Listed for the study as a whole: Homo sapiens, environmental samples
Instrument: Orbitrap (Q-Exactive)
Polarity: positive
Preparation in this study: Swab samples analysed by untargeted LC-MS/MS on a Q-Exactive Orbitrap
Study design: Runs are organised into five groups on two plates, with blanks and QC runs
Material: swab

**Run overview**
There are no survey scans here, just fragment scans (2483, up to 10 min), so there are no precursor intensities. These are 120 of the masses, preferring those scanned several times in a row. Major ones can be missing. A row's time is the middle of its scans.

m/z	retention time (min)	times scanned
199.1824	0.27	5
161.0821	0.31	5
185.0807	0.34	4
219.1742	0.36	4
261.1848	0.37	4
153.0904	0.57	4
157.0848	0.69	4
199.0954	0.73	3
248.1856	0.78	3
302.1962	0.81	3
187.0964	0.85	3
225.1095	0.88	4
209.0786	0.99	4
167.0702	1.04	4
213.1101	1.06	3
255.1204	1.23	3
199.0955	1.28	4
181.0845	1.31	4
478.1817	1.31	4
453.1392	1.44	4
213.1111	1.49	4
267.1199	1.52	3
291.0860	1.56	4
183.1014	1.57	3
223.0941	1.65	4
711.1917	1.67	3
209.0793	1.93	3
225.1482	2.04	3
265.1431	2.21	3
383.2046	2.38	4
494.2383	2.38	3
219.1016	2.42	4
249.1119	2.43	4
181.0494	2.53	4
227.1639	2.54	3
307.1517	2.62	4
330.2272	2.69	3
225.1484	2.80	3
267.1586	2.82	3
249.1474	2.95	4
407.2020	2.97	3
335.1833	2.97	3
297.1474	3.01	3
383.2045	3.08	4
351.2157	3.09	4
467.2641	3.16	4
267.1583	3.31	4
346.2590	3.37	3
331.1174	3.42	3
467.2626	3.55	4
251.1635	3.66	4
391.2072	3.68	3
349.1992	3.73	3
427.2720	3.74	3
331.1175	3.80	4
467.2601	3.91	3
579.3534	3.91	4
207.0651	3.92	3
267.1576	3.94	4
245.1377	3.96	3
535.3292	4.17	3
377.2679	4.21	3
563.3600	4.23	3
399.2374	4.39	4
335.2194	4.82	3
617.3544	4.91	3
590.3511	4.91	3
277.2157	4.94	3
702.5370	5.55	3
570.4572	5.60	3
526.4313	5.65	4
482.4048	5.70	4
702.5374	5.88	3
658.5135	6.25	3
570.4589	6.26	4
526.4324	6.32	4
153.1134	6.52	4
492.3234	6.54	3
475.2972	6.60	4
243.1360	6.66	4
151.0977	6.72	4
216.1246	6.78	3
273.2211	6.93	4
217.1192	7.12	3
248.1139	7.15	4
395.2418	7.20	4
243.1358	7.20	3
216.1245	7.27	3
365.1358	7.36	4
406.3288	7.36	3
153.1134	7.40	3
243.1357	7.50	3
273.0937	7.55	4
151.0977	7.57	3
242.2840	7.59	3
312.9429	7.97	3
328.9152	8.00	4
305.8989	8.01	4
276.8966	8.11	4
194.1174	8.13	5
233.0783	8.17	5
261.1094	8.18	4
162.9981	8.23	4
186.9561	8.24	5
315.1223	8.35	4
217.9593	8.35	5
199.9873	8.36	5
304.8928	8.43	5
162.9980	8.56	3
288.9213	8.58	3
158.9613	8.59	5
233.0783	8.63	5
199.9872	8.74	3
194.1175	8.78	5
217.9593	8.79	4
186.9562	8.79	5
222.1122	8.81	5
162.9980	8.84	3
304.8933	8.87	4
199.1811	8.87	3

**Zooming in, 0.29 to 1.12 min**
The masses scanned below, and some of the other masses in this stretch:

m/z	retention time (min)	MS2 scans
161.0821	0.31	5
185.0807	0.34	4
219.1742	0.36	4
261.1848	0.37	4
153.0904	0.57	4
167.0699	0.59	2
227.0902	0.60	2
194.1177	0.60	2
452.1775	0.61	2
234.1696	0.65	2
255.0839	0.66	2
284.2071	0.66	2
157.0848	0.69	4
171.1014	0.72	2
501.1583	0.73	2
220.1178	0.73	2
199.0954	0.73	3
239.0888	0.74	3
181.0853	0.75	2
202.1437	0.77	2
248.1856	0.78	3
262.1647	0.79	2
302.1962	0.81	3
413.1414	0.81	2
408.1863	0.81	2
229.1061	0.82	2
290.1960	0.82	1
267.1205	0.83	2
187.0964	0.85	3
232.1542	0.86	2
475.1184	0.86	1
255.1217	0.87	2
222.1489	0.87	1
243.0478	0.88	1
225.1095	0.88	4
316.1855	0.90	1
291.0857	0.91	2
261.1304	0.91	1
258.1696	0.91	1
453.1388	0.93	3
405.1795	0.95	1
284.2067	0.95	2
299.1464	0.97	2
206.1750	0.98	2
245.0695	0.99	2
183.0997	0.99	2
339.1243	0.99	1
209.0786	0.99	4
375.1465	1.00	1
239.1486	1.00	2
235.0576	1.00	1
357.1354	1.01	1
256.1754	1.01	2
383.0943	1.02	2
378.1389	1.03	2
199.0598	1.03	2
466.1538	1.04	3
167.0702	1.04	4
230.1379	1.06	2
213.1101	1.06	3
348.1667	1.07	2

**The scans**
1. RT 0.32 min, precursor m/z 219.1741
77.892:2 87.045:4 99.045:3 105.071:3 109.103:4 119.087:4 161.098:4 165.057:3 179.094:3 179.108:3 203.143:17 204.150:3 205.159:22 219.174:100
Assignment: The ion is C15H23O+. Confidence 0.94.
Peaks: 219.174 C15H23O+ (precursor) | 205.159 C14H21O+ | 204.150 C14H20O+• | 203.143 C14H19O+ | 119.087 C9H11+

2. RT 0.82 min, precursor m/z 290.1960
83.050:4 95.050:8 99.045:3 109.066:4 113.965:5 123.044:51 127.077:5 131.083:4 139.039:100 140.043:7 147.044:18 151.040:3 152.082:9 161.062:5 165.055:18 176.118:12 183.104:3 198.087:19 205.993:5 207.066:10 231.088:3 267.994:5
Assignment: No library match. No formula scored well. Fragments with one fitting formula: 152.082 C7H10N3O+.

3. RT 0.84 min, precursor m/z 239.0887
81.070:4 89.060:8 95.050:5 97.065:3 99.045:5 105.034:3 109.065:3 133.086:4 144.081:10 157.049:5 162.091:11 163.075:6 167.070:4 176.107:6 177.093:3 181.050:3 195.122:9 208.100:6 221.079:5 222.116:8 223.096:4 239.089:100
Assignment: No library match. No formula scored well. Losses from the precursor: H2O to 221.079. Fragments with one fitting formula: 144.081 C10H10N+, 133.086 C6H13O3+, 109.065 C7H9O+, 97.065 C6H9O+, 95.050 C6H7O+, 89.060 C4H9O2+, 81.070 C6H9+. Possible markers: 133.086 (polyethylene glycol unit), 89.060 (polyethylene glycol unit).

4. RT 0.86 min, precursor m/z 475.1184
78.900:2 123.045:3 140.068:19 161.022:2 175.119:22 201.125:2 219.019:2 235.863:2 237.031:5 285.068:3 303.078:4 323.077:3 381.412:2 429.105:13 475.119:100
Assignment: The ion is C21H24NaO11+. Another ion of the same compound would help confirm this.

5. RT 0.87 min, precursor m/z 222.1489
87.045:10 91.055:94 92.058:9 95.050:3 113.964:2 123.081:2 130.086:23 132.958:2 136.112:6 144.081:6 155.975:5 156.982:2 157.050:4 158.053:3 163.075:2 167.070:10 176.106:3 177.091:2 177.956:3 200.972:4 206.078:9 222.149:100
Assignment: Best ion formula, uncertain: C13H20NO2+. Confidence 0.82.
Peaks: 222.149 C13H20NO2+ (precursor) | 144.081 C10H10N+ | 136.112 C9H14N+ | 130.086 C6H12NO2+ | 91.055 C7H7+ | 87.045 C4H7O2+

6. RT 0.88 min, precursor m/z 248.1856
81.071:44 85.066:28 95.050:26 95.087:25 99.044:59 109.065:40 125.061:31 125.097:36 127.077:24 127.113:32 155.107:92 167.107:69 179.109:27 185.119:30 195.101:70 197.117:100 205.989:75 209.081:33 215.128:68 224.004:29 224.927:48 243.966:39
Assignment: Likely formula C12H22O4 ([M+NH4]+, ion C12H26NO4+). Some main peaks are unassigned, so the spectrum may be mixed.

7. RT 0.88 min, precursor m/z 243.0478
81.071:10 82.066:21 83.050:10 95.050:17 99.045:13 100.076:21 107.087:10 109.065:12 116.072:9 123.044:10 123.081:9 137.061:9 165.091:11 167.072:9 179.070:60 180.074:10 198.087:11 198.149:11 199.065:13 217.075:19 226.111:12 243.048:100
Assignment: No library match. No formula scored well. Fragments with one fitting formula: 99.045 C5H7O2+, 83.050 C5H7O+.

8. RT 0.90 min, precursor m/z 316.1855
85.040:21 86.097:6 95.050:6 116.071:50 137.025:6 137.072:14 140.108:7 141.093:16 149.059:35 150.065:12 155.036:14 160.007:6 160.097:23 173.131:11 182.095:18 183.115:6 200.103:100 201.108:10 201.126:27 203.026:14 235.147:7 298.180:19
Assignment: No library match. No formula scored well. Fragments with one fitting formula: 160.097 C7H14NO3+, 140.108 C8H14NO+, 116.071 C5H10NO2+, 85.040 C3H5N2O+.

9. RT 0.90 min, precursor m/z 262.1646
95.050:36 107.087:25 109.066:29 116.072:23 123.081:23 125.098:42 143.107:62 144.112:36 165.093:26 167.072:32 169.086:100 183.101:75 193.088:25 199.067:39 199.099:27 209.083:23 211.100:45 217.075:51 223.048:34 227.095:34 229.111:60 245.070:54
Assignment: Likely formula C12H20O5 ([M+NH4]+, ion C12H24NO5+).

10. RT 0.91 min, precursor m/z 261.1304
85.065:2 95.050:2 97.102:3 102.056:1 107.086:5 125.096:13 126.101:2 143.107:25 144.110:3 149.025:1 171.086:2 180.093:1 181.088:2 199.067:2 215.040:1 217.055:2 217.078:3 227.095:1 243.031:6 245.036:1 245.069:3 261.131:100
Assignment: Tentatively pentaethylene glycol, OCCOCCOCCOCCOCCO or a related isomer (C10H22O6, [M+Na]+). Another ion of the same compound would help confirm this. Confidence 0.54.
Peaks: 261.131 C10H22NaO6+ (precursor) | 143.107 C8H15O2+ | 107.086 C8H11+ | 97.102 C7H13+ | 85.065 C5H9O+

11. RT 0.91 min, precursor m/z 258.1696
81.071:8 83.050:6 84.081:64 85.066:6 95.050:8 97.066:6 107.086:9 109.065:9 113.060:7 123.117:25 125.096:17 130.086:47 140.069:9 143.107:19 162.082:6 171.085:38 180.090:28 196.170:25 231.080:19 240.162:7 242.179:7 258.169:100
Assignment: Best ion formula, uncertain: C13H24NO4+. Confidence 0.59.
Peaks: 258.169 C13H24NO4+ (precursor) | 196.170 C12H22NO+ | 143.107 C8H15O2+ | 130.086 C6H12NO2+ | 123.117 C9H15+ | 113.060 C6H9O2+ | 109.065 C7H9O+ | 107.086 C8H11+ | 95.050 C6H7O+ | 84.081 C5H10N+ | 81.071 C6H9+

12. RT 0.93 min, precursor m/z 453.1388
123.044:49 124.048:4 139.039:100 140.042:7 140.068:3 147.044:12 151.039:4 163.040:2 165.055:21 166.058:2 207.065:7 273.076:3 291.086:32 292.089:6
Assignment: Tentatively Catechin 7-O-glucopyranoside, OCC1OC(Oc2cc(O)c3c(c2)OC(c2ccc(O)c(O)c2)C(O)C3)C(O)C(O)C1O or a related isomer (C21H24O11, [M+H]+). Confidence 0.50. Class: Flavonoids.
Peaks: 291.086 C15H15O6+ | 207.065 C11H11O4+ | 165.055 C9H9O3+ | 151.039 C8H7O3+ | 147.044 C9H7O2+ | 139.039 C7H7O3+ | 123.044 C7H7O2+

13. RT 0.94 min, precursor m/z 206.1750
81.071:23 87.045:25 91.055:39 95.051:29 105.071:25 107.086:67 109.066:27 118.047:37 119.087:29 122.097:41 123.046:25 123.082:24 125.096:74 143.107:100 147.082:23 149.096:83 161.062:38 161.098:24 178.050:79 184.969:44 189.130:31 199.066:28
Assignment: Best ion formula, uncertain: C10H24NO3+. Some main peaks are unassigned, so the spectrum may be mixed.

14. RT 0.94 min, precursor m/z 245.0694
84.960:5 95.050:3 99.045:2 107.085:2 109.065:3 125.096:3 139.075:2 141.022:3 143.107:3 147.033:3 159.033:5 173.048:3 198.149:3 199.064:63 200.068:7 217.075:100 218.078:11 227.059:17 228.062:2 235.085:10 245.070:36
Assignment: Reads as metal adduct ion. Confidence 0.85.

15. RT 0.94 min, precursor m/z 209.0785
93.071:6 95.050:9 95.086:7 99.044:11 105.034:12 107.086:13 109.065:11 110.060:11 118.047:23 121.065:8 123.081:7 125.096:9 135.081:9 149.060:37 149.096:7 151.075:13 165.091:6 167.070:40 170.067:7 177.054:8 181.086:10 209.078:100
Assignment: Likely formula C9H14O4 ([M+Na]+, ion C9H14NaO4+). A better scan would help confirm this. Confidence 0.81.
Peaks: 209.078 C9H14NaO4+ (precursor) | 167.070 C9H11O3+ | 151.075 C9H11O2+ | 149.060 C9H9O2+ | 121.065 C8H9O+ | 109.065 C7H9O+ | 107.086 C8H11+ | 105.034 C7H5O+ | 99.044 C5H7O2+ | 95.086 C7H11+ | 95.050 C6H7O+

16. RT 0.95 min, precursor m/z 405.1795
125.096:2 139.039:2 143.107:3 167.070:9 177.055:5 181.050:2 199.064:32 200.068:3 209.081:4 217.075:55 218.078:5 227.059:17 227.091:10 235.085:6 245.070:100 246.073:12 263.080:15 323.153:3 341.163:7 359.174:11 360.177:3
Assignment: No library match. Formula candidates: C16H29N4O6S+ 0.21. Losses from the precursor: CH2O2 to 359.174.

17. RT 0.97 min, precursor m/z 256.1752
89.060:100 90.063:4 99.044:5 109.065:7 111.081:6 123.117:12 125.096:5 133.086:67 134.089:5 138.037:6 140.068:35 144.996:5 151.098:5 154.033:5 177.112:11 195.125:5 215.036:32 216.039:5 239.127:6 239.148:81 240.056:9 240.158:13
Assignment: Likely pentaethylene glycol, OCCOCCOCCOCCOCCO (C10H22O6, [M+NH4]+). Confidence 0.79. Class: Organooxygen compounds.
Candidates for C10H22O6 [M+NH4]+, with the chance of each: pentaethylene glycol, OCCOCCOCCOCCOCCO (0.79) | something else (0.21)
Peaks: 239.148 C10H23O6+ | 177.112 C8H17O4+ (piece *CCOCCOCCOCCO) | 133.086 C6H13O3+ (piece *CCOCCOCCO) | 123.117 C9H15+ | 111.081 C7H11O+ | 109.065 C7H9O+ | 99.044 C5H7O2+ | 89.060 C4H9O2+ (piece *CCOCCO)

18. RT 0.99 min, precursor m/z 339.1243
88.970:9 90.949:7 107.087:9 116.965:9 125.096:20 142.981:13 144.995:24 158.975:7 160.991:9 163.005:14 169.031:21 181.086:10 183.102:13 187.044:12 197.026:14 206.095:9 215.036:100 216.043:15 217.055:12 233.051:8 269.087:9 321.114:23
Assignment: Reads as iron adduct ion (FeC16H27O4+). Confidence 0.82.

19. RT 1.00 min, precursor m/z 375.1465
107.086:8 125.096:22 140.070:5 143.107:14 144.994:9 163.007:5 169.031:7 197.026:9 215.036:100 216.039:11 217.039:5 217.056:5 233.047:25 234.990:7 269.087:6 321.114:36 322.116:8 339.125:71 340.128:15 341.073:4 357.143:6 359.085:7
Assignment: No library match. No formula scored well. Losses from the precursor: 2 H2O to 339.125, 3 H2O to 321.114. Fragments with one fitting formula: 143.107 C8H15O2+, 107.086 C8H11+.

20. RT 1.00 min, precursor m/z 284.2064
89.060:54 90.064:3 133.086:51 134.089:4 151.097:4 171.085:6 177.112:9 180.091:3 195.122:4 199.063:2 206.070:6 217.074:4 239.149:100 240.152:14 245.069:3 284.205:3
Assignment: [M+NH4]+ of C12H26O6; best candidate, uncertain: 3,6,9,12,15-Pentaoxaheptadecan-1-ol, CCOCCOCCOCCOCCOCCO. Confidence 0.54. Class: Organooxygen compounds.
Candidates for C12H26O6 [M+NH4]+, with the chance of each: 3,6,9,12,15-Pentaoxaheptadecan-1-ol, CCOCCOCCOCCOCCOCCO (0.54) | something else (0.46)
Peaks: 284.205 C12H30NO6+ (precursor) | 239.149 C10H23O6+ | 151.097 C6H15O4+ | 133.086 C6H13O3+ | 89.060 C4H9O2+

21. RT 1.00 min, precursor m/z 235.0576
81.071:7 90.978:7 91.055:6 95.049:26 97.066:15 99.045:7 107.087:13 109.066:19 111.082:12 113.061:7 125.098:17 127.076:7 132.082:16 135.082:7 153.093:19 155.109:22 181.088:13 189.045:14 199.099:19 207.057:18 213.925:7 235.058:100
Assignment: Likely formula C10H12O5 ([M+Na]+, ion C10H12NaO5+).

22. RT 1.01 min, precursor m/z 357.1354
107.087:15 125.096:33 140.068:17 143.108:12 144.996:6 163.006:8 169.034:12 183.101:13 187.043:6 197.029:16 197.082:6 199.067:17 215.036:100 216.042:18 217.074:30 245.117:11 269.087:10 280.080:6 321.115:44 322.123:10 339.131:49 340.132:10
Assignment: Reads as calcium adduct ion (CaC17H26O4Na+). Confidence 0.53.

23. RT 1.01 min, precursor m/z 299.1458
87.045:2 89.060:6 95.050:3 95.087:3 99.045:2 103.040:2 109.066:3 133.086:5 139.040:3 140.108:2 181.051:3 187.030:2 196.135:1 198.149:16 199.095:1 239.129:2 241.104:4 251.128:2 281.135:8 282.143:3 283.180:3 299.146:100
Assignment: Best ion formula, uncertain: C13H24NaO6+. A better scan would help confirm this.

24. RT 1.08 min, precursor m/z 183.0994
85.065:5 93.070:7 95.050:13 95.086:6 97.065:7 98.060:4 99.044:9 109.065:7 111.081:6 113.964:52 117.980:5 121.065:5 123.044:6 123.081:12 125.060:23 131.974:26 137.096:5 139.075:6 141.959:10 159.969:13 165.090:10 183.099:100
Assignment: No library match. No formula scored well. Fragments with one fitting formula: 125.060 C7H9O2+, 123.044 C7H7O2+, 111.081 C7H11O+, 109.065 C7H9O+, 85.065 C5H9O+.

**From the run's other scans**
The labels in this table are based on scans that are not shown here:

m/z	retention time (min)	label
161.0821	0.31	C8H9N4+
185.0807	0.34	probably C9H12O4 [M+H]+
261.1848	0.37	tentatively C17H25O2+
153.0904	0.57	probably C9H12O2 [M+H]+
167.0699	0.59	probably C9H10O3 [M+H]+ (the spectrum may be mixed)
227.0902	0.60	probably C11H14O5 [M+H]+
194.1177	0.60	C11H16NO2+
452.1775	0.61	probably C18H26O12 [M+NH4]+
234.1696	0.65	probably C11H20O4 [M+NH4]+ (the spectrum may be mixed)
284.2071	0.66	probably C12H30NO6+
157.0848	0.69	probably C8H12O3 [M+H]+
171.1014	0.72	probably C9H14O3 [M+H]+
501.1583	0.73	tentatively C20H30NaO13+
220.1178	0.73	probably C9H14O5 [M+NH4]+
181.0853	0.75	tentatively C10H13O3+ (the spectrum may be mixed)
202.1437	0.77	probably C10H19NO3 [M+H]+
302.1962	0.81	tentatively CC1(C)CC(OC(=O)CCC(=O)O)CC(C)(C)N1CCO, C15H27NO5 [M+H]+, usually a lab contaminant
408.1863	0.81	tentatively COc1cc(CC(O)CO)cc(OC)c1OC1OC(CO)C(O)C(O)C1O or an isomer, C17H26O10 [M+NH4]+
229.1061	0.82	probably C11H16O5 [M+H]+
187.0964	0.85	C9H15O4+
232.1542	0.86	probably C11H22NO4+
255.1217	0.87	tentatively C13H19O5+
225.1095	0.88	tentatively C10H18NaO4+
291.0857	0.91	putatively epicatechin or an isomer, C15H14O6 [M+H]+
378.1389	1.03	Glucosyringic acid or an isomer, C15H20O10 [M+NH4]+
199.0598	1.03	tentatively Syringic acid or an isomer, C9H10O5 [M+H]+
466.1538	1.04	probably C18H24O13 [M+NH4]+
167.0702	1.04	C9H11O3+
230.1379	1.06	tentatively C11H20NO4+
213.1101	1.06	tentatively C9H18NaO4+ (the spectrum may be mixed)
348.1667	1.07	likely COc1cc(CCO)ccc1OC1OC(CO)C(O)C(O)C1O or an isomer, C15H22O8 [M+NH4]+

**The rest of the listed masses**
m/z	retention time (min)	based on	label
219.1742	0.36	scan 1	C15H23O+
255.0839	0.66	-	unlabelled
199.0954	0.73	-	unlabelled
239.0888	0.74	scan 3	unlabelled
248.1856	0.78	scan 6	probably C12H22O4 [M+NH4]+ (the spectrum may be mixed)
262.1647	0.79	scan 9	probably C12H20O5 [M+NH4]+
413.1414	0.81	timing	probably [M+Na]+ of the molecule that gives 408.1863 (tentatively COc1cc(CC(O)CO)cc(OC)c1OC1OC(CO)C(O)C(O)C1O or an isomer)
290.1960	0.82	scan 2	unlabelled
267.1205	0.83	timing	probably [M+Na]+ of the molecule that gives 262.1647 (C12H20O5)
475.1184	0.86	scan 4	probably C21H24NaO11+
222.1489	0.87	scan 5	tentatively C13H20NO2+
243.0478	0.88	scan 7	unlabelled
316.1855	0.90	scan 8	unlabelled
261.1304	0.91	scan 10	tentatively pentaethylene glycol or an isomer, C10H22O6 [M+Na]+, usually a lab contaminant
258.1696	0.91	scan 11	tentatively C13H24NO4+
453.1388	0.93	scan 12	tentatively Catechin 7-O-glucopyranoside or an isomer, C21H24O11 [M+H]+
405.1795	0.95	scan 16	unlabelled
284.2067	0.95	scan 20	tentatively 3,6,9,12,15-Pentaoxaheptadecan-1-ol, C12H26O6 [M+NH4]+, usually a lab contaminant
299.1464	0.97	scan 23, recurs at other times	tentatively C13H24NaO6+ (perhaps background, or a peak's tail)
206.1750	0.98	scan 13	tentatively C10H24NO3+ (the spectrum may be mixed)
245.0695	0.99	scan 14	probably a metal adduct ion
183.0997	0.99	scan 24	unlabelled
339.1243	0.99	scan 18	probably an iron adduct ion
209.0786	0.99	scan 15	probably C9H14O4 [M+Na]+
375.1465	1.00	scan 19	unlabelled
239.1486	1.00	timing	probably [M+H]+ of the molecule that gives 256.1754 (likely pentaethylene glycol), usually a lab contaminant
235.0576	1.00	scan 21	probably C10H12O5 [M+Na]+
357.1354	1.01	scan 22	probably a calcium adduct ion
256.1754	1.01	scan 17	likely pentaethylene glycol, C10H22O6 [M+NH4]+, usually a lab contaminant
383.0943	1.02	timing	probably [M+Na]+ of the molecule that gives 378.1389 (Glucosyringic acid or an isomer)

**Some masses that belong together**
- At 0.79 min, 2 masses probably come from one molecule, C12H20O5: 262.1647 [M+NH4]+ and 267.1205 [M+Na]+.
- At 0.81 min, 2 masses probably come from one molecule, tentatively COc1cc(CC(O)CO)cc(OC)c1OC1OC(CO)C(O)C(O)C1O or an isomer (C17H26O10): 408.1863 [M+NH4]+ and 413.1414 [M+Na]+.
- At 1.01 min, 2 masses probably come from one molecule, likely pentaethylene glycol (C10H22O6), usually a lab contaminant: 256.1754 [M+NH4]+ and 239.1486 [M+H]+.
- At 1.03 min, 2 masses probably come from one molecule, Glucosyringic acid or an isomer (C15H20O10): 378.1389 [M+NH4]+ and 383.0943 [M+Na]+.